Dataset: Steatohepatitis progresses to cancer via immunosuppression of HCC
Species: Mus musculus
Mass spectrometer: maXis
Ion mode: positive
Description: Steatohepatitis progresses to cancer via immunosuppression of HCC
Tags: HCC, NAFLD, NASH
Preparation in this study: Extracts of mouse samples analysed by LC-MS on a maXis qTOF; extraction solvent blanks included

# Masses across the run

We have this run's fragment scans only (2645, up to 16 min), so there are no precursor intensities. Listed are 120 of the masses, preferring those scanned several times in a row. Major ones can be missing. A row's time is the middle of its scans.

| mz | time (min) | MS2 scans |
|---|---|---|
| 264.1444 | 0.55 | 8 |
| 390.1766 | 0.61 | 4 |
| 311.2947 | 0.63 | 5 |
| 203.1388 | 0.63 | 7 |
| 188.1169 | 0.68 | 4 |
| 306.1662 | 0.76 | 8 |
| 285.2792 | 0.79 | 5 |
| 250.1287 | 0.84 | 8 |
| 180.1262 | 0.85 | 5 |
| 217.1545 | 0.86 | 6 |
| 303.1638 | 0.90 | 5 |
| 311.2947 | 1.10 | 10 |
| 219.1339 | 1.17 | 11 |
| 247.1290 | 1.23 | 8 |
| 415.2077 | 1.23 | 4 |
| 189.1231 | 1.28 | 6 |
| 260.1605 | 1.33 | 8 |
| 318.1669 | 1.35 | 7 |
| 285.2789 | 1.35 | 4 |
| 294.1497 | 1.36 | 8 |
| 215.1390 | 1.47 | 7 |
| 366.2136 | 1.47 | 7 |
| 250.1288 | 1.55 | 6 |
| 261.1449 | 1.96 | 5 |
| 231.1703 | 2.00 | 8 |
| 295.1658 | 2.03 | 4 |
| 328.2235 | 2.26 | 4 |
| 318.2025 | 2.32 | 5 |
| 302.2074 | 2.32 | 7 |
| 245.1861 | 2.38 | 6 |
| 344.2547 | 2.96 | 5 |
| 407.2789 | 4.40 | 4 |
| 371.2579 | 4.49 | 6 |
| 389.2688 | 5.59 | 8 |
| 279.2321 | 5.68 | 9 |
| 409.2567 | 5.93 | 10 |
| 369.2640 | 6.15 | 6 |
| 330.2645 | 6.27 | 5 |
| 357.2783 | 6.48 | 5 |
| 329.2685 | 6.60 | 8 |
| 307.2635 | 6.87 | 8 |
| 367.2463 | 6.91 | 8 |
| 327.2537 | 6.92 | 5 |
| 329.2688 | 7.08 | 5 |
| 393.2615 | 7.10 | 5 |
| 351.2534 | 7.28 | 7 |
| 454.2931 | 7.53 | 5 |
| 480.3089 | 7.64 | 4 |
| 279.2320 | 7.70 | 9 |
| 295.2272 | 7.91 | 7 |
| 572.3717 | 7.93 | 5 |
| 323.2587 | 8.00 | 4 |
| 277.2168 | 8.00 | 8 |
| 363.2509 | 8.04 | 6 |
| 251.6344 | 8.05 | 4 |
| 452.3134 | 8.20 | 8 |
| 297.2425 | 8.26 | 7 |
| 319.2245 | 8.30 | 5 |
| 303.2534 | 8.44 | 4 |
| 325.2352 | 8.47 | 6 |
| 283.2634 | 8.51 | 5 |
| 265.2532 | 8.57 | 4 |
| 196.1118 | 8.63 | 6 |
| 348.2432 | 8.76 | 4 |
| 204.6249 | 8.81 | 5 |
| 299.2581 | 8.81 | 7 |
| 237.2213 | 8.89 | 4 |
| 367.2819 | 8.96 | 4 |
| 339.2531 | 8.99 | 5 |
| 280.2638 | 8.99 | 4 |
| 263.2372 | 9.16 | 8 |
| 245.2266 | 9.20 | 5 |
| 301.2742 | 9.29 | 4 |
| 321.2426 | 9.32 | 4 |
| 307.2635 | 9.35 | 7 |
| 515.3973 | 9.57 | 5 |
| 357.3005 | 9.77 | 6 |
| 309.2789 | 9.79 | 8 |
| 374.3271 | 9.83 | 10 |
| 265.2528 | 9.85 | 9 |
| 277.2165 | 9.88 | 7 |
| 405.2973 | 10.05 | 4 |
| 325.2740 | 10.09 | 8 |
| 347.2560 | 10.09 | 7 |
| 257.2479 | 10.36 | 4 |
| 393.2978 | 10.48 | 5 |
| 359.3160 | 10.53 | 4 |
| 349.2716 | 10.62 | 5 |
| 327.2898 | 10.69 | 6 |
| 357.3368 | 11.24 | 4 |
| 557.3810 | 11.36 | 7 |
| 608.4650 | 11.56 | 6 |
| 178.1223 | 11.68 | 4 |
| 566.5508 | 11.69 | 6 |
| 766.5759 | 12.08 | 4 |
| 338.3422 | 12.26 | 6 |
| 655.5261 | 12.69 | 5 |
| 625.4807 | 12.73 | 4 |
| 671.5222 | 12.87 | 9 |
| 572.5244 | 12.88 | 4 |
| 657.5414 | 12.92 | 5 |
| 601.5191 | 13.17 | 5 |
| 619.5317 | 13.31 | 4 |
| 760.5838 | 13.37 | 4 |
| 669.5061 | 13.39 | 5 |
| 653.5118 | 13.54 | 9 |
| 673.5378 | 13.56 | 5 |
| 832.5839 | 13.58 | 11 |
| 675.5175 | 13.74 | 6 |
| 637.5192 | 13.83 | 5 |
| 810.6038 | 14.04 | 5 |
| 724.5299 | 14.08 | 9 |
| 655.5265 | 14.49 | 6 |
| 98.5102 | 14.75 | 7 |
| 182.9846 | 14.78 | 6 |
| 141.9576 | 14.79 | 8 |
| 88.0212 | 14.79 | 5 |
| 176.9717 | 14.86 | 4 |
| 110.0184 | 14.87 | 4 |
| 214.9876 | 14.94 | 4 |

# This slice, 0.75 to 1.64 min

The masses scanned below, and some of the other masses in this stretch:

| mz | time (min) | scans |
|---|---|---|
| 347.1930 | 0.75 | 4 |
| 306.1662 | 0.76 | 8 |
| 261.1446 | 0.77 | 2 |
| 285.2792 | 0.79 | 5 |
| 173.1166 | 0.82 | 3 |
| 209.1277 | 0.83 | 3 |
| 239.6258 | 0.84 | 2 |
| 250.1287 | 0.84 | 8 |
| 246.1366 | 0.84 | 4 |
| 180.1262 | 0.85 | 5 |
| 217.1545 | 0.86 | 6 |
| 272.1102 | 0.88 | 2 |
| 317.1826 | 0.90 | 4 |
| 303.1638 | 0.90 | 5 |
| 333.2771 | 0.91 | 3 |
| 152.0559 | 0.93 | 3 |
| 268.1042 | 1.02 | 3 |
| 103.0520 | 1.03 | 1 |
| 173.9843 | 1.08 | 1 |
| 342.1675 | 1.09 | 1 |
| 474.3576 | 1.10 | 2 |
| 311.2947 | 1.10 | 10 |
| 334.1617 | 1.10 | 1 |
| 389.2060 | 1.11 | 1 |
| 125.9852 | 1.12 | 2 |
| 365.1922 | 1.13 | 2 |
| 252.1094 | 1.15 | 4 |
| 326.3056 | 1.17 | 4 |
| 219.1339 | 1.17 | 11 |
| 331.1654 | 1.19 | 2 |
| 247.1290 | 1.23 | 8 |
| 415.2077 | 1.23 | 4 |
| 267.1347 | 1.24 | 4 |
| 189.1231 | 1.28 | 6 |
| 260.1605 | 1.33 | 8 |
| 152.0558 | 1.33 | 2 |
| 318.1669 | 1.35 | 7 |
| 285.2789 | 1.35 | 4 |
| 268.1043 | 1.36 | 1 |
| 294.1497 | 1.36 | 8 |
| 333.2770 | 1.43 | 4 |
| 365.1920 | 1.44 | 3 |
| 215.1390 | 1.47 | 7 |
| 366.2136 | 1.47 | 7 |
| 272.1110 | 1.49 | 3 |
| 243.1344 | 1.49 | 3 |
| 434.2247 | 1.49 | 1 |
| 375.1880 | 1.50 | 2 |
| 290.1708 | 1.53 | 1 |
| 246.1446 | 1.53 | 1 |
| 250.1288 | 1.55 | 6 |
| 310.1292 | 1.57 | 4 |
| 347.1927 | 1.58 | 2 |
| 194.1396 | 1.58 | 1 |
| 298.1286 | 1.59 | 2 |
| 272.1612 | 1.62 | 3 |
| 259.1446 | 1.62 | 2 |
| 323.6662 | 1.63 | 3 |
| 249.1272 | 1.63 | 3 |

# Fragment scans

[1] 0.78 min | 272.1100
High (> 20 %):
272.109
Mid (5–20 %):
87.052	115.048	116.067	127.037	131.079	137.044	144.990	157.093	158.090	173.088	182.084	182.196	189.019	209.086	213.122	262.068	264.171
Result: Tentative composition C10H19NNaO6+. Another ion of the same compound would help confirm this.

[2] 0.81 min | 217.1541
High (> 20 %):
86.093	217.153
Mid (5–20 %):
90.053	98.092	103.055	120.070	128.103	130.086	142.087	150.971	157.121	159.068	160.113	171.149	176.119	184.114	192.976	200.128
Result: Tentative composition C10H21N2O3+. This scan alone may not settle the call.

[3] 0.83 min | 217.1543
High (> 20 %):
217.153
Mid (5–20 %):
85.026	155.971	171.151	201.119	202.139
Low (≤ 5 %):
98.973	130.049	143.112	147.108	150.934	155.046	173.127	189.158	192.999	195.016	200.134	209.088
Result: The ion is C10H21N2O3+. This scan alone may not settle the call.

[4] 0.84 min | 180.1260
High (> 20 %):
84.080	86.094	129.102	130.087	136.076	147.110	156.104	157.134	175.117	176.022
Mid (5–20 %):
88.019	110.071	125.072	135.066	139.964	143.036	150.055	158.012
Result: No annotation.

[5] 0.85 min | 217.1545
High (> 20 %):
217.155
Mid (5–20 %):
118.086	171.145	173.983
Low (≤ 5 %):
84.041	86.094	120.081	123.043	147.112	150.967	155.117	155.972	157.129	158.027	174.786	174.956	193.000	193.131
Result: The ion is C10H21N2O3+. This scan alone may not settle the call.

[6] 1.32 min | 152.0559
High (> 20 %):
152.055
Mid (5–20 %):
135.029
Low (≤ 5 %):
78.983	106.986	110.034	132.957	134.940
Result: The ion is C5H6N5O+. Possibly formed in the source. (p = 0.92).
Peak assignments:
  m/z 152.055 C5H6N5O+ precursor
  m/z 135.029 C5H3N4O+ (loss of NH3)
  m/z 110.034 C4H4N3O+ (loss of CH2N2)

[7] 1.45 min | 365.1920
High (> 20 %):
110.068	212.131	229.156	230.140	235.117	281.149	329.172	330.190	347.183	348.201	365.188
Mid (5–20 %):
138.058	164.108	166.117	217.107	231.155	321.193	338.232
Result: Tentative composition C15H29N2O8+.

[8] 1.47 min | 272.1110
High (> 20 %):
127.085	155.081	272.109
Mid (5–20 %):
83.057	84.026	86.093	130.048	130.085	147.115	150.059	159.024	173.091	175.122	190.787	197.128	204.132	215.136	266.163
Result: The ion is C10H19NNaO6+. Another ion of the same compound would help confirm this.

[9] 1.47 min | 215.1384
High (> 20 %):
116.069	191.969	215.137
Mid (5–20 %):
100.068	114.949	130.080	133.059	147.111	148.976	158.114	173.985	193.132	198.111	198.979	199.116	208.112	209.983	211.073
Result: The ion is C10H19N2O3+. This scan alone may not settle the call.

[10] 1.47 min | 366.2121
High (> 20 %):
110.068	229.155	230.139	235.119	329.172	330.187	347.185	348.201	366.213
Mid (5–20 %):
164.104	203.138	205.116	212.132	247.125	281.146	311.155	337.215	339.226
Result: Tentative composition C17H28N5O4+. This scan alone may not settle the call.

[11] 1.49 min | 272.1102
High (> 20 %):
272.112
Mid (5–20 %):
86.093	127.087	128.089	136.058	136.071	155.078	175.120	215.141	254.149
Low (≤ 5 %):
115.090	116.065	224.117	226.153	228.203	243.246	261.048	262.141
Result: Small ions: 127.087 C6H11N2O+.

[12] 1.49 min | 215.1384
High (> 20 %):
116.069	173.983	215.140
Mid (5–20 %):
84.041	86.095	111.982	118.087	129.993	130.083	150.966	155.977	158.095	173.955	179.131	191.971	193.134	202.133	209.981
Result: Precursor loses C5H7NO3 to 86.095. Small ions: 118.087 C5H12NO2+.

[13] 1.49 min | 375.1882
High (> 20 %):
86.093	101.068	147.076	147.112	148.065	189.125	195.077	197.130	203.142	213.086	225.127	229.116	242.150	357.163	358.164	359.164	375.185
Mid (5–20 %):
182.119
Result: Tentative composition C15H27N4O7+. This scan alone may not settle the call.

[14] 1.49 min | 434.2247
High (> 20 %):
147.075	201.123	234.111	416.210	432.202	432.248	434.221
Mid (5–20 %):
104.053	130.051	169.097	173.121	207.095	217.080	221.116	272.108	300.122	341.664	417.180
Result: Small ions: 147.075 C5H11N2O3+.

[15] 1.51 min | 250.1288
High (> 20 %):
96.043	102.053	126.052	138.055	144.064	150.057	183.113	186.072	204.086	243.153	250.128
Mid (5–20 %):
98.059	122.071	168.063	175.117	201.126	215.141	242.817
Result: Tentative composition C10H20NO6+. This scan alone may not settle the call.

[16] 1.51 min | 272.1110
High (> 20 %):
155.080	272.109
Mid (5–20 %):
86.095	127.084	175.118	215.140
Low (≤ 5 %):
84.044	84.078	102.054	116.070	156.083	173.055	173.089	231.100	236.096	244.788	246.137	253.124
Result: Tentative composition C10H19NNaO6+. Another ion of the same compound would help confirm this.

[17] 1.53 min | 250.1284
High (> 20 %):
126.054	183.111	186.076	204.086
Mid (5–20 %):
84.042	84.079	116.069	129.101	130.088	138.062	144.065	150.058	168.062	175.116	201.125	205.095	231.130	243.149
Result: Ion C10H20NO6+, likely [M+H]+ of C10H19NO6; structure open. (p = 0.72).
Ranked candidates for C10H19NO6 [M+H]+:
  CCOC1OC(CO)C(O)C(O)C1NC(C)=O (0.22)
  COC1OC(CO)C(O)C(OC)C1NC(C)=O (0.10)
  something else (0.68)
Peak assignments:
  m/z 204.086 C8H14NO5+ (loss of C2H6O)
  m/z 186.076 C8H12NO4+
  m/z 144.065 C6H10NO3+
  m/z 126.054 C6H8NO2+
  m/z 116.069 C5H10NO2+

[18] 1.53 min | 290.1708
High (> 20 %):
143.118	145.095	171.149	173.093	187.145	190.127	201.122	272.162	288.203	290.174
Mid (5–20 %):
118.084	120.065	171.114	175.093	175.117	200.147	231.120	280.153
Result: Tentative composition C12H24N3O5+.

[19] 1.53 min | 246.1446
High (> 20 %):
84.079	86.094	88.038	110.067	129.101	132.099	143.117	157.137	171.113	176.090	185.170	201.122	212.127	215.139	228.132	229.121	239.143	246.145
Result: Tentative composition C10H20N3O4+.

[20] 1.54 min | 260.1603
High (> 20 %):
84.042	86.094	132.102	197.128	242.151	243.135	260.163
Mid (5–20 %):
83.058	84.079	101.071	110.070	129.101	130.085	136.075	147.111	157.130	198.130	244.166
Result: The ion is C11H22N3O4+. This scan alone may not settle the call.

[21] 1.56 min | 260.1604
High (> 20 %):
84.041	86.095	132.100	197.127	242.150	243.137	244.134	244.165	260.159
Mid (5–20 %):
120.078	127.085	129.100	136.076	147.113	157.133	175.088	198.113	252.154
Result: The ion is C11H22N3O4+. This scan alone may not settle the call.

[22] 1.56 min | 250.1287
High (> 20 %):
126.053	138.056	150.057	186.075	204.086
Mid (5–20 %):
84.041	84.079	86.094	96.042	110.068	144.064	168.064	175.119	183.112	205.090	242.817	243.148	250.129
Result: Tentative composition C10H20NO6+. (p = 0.56).
Ranked candidates for C10H19NO6 [M+H]+:
  CCOC1OC(CO)C(O)C(O)C1NC(C)=O (0.22)
  COC1OC(CO)C(O)C(OC)C1NC(C)=O (0.11)
  something else (0.67)
Peak assignments:
  m/z 250.129 C10H20NO6+ precursor
  m/z 204.086 C8H14NO5+ (loss of C2H6O)
  m/z 186.075 C8H12NO4+
  m/z 168.064 C8H10NO3+
  m/z 144.064 C6H10NO3+

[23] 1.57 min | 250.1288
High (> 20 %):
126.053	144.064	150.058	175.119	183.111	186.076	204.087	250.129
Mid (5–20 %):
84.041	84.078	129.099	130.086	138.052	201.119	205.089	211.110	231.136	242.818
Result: Ion C10H20NO6+, likely [M+H]+ of C10H19NO6; structure open. This scan alone may not settle the call. (p = 0.76).
Ranked candidates for C10H19NO6 [M+H]+:
  COC1OC(CO)C(O)C(OC)C1NC(C)=O (0.15)
  CCOC1OC(CO)C(O)C(O)C1NC(C)=O (0.09)
  something else (0.76)
Peak assignments:
  m/z 250.129 C10H20NO6+ precursor
  m/z 204.087 C8H14NO5+ (loss of C2H6O)
  m/z 186.076 C8H12NO4+
  m/z 144.064 C6H10NO3+
  m/z 130.086 C6H12NO2+

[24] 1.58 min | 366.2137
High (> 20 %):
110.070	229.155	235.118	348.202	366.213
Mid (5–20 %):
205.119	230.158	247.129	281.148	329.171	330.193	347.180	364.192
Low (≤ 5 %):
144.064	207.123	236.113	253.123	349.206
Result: Ion C17H28N5O4+, likely [M+H]+ of C17H27N5O4; structure open. (p = 0.80).
Ranked candidates for C17H27N5O4 [M+H]+:
  CCC(C)C(NC(=O)C1CCCN1C(=O)C(N)Cc1cnc[nH]1)C(=O)O (0.21)
  CC(C)CC(NC(=O)C1CCCN1C(=O)C(N)Cc1cnc[nH]1)C(=O)O (0.16)
  COC(=O)C(NC(=O)C1CCCN1C(=O)C(N)Cc1cnc[nH]1)C(C)C (in silico) (0.04)
  something else (0.59)
Peak assignments:
  m/z 366.213 C17H28N5O4+ precursor
  m/z 348.202 C17H26N5O3+ (loss of H2O)
  m/z 281.148 C14H21N2O4+ (loss of C3H7N3)
  m/z 247.129 C13H17N3O2+•
  m/z 236.113 C10H14N5O2+
  m/z 235.118 C11H15N4O2+
  m/z 229.155 C11H21N2O3+
  m/z 207.123 C10H15N4O+
  m/z 144.064 C6H10NO3+
  m/z 110.070 C5H8N3+

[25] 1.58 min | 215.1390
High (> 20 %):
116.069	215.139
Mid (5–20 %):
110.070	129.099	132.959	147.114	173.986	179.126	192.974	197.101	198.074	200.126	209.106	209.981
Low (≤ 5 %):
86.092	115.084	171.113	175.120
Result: Ion C10H19N2O3+, likely [M+H]+ of C10H18N2O3; structure open. (p = 0.71). Class: Carboxylic acids and derivatives.
Peak assignments:
  m/z 215.139 C10H19N2O3+ precursor
  m/z 171.113 C8H15N2O2+ (loss of C2H4O)
  m/z 116.069 C5H10NO2+ (loss of C5H9NO)

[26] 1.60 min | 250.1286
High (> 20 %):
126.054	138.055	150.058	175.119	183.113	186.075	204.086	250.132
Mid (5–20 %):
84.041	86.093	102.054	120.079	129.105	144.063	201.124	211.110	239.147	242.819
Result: Ion C10H20NO6+, likely [M+H]+ of C10H19NO6; structure open. This scan alone may not settle the call. (p = 0.77).
Ranked candidates for C10H19NO6 [M+H]+:
  CCOC1OC(CO)C(O)C(O)C1NC(C)=O (0.15)
  COC1OC(CO)C(O)C(OC)C1NC(C)=O (0.06)
  something else (0.79)
Peak assignments:
  m/z 204.086 C8H14NO5+ (loss of C2H6O)
  m/z 186.075 C8H12NO4+
  m/z 138.055 C7H8NO2+
  m/z 126.054 C6H8NO2+
  m/z 120.079 C8H10N+
  m/z 102.054 C4H8NO2+

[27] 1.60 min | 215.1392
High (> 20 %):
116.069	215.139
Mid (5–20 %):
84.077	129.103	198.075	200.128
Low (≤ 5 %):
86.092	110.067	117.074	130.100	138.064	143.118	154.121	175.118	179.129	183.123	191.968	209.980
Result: Ion C10H19N2O3+, likely [M+H]+ of C10H18N2O3; structure open.

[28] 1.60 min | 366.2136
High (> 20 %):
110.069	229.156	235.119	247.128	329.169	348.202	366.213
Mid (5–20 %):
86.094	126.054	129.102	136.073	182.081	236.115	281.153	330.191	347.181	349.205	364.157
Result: Tentative composition C17H28N5O4+. (p = 0.56).
Ranked candidates for C17H27N5O4 [M+H]+:
  CC(C)CC(NC(=O)C1CCCN1C(=O)C(N)Cc1cnc[nH]1)C(=O)O (0.15)
  CCC(C)C(NC(=O)C1CCCN1C(=O)C(N)Cc1cnc[nH]1)C(=O)O (0.07)
  CCC(C)C(N)C(=O)NC(Cc1cnc[nH]1)C(=O)N1CCCC1C(=O)O (0.04)
  COC(=O)C(NC(=O)C1CCCN1C(=O)C(N)Cc1cnc[nH]1)C(C)C (in silico) (0.03)
  something else (0.71)
Peak assignments:
  m/z 366.213 C17H28N5O4+ precursor
  m/z 348.202 C17H26N5O3+ (loss of H2O)
  m/z 330.191 C17H24N5O2+ (loss of 2 H2O)
  m/z 236.115 C12H16N2O3+•
  m/z 235.119 C11H15N4O2+
  m/z 229.156 C14H19N3+•
  m/z 182.081 C9H12NO3+
  m/z 129.102 C6H13N2O+
  m/z 126.054 C6H8NO2+

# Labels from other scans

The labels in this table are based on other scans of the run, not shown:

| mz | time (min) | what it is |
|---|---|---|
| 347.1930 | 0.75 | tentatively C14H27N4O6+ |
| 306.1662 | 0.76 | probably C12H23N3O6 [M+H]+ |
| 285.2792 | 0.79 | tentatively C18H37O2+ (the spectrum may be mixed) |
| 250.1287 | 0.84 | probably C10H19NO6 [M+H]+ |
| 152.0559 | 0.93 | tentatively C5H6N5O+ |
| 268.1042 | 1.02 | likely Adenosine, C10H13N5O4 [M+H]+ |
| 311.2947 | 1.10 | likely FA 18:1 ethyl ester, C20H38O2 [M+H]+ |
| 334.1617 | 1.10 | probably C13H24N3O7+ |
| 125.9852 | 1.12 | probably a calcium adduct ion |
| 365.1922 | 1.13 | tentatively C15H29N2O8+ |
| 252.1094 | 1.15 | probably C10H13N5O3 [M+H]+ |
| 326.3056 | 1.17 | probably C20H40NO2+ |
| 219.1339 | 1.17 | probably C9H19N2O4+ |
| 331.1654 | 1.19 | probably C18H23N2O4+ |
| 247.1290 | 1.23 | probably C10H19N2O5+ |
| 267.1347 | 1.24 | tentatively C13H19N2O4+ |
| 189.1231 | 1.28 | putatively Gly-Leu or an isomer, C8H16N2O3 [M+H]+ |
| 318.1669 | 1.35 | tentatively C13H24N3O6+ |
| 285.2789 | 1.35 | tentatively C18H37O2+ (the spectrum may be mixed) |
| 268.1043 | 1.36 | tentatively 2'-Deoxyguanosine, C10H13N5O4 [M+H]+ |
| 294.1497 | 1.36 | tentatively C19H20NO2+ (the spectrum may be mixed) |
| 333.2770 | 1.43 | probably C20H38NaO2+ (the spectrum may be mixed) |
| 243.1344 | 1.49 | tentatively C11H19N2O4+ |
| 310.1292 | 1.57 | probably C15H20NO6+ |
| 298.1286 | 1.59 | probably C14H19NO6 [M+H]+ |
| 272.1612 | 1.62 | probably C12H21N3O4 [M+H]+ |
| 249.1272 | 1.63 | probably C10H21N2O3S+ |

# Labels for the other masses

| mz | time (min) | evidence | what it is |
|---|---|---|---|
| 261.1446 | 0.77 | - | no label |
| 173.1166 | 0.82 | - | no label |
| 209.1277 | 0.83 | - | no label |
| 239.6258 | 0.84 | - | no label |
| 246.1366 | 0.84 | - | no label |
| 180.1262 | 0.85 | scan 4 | no label |
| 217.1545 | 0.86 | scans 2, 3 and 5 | tentatively C10H21N2O3+ |
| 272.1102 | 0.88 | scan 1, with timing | probably [M+Na]+ of the molecule that gives 250.1287 (C10H19NO6) |
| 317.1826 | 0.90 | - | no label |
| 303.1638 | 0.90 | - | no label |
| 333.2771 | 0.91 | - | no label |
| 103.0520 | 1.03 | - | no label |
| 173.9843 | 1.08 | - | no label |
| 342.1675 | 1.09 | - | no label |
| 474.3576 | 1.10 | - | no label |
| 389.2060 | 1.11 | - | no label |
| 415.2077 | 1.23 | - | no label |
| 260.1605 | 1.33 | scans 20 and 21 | probably C11H22N3O4+ |
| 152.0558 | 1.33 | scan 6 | C5H6N5O+ |
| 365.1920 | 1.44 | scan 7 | tentatively C15H29N2O8+ |
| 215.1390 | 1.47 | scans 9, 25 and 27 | probably C10H18N2O3 [M+H]+ |
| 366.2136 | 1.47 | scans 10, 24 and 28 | probably C17H27N5O4 [M+H]+ |
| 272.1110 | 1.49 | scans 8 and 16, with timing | probably [M+Na]+ of the molecule that gives 250.1288 (C10H19NO6) |
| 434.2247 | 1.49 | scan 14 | no label |
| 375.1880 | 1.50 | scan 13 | tentatively C15H27N4O7+ |
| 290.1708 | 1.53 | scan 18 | tentatively C12H24N3O5+ |
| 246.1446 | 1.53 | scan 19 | tentatively C10H20N3O4+ |
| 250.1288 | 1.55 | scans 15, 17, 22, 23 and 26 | probably C10H19NO6 [M+H]+ |
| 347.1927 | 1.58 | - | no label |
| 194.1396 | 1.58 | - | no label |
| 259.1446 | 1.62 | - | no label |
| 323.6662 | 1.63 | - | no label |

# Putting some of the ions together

- At 0.84 min, 2 masses probably come from one molecule, C10H19NO6: 250.1287 [M+H]+ and 272.1102 [M+Na]+.
- At 1.55 min, 2 masses probably come from one molecule, C10H19NO6: 250.1288 [M+H]+ and 272.1110 [M+Na]+.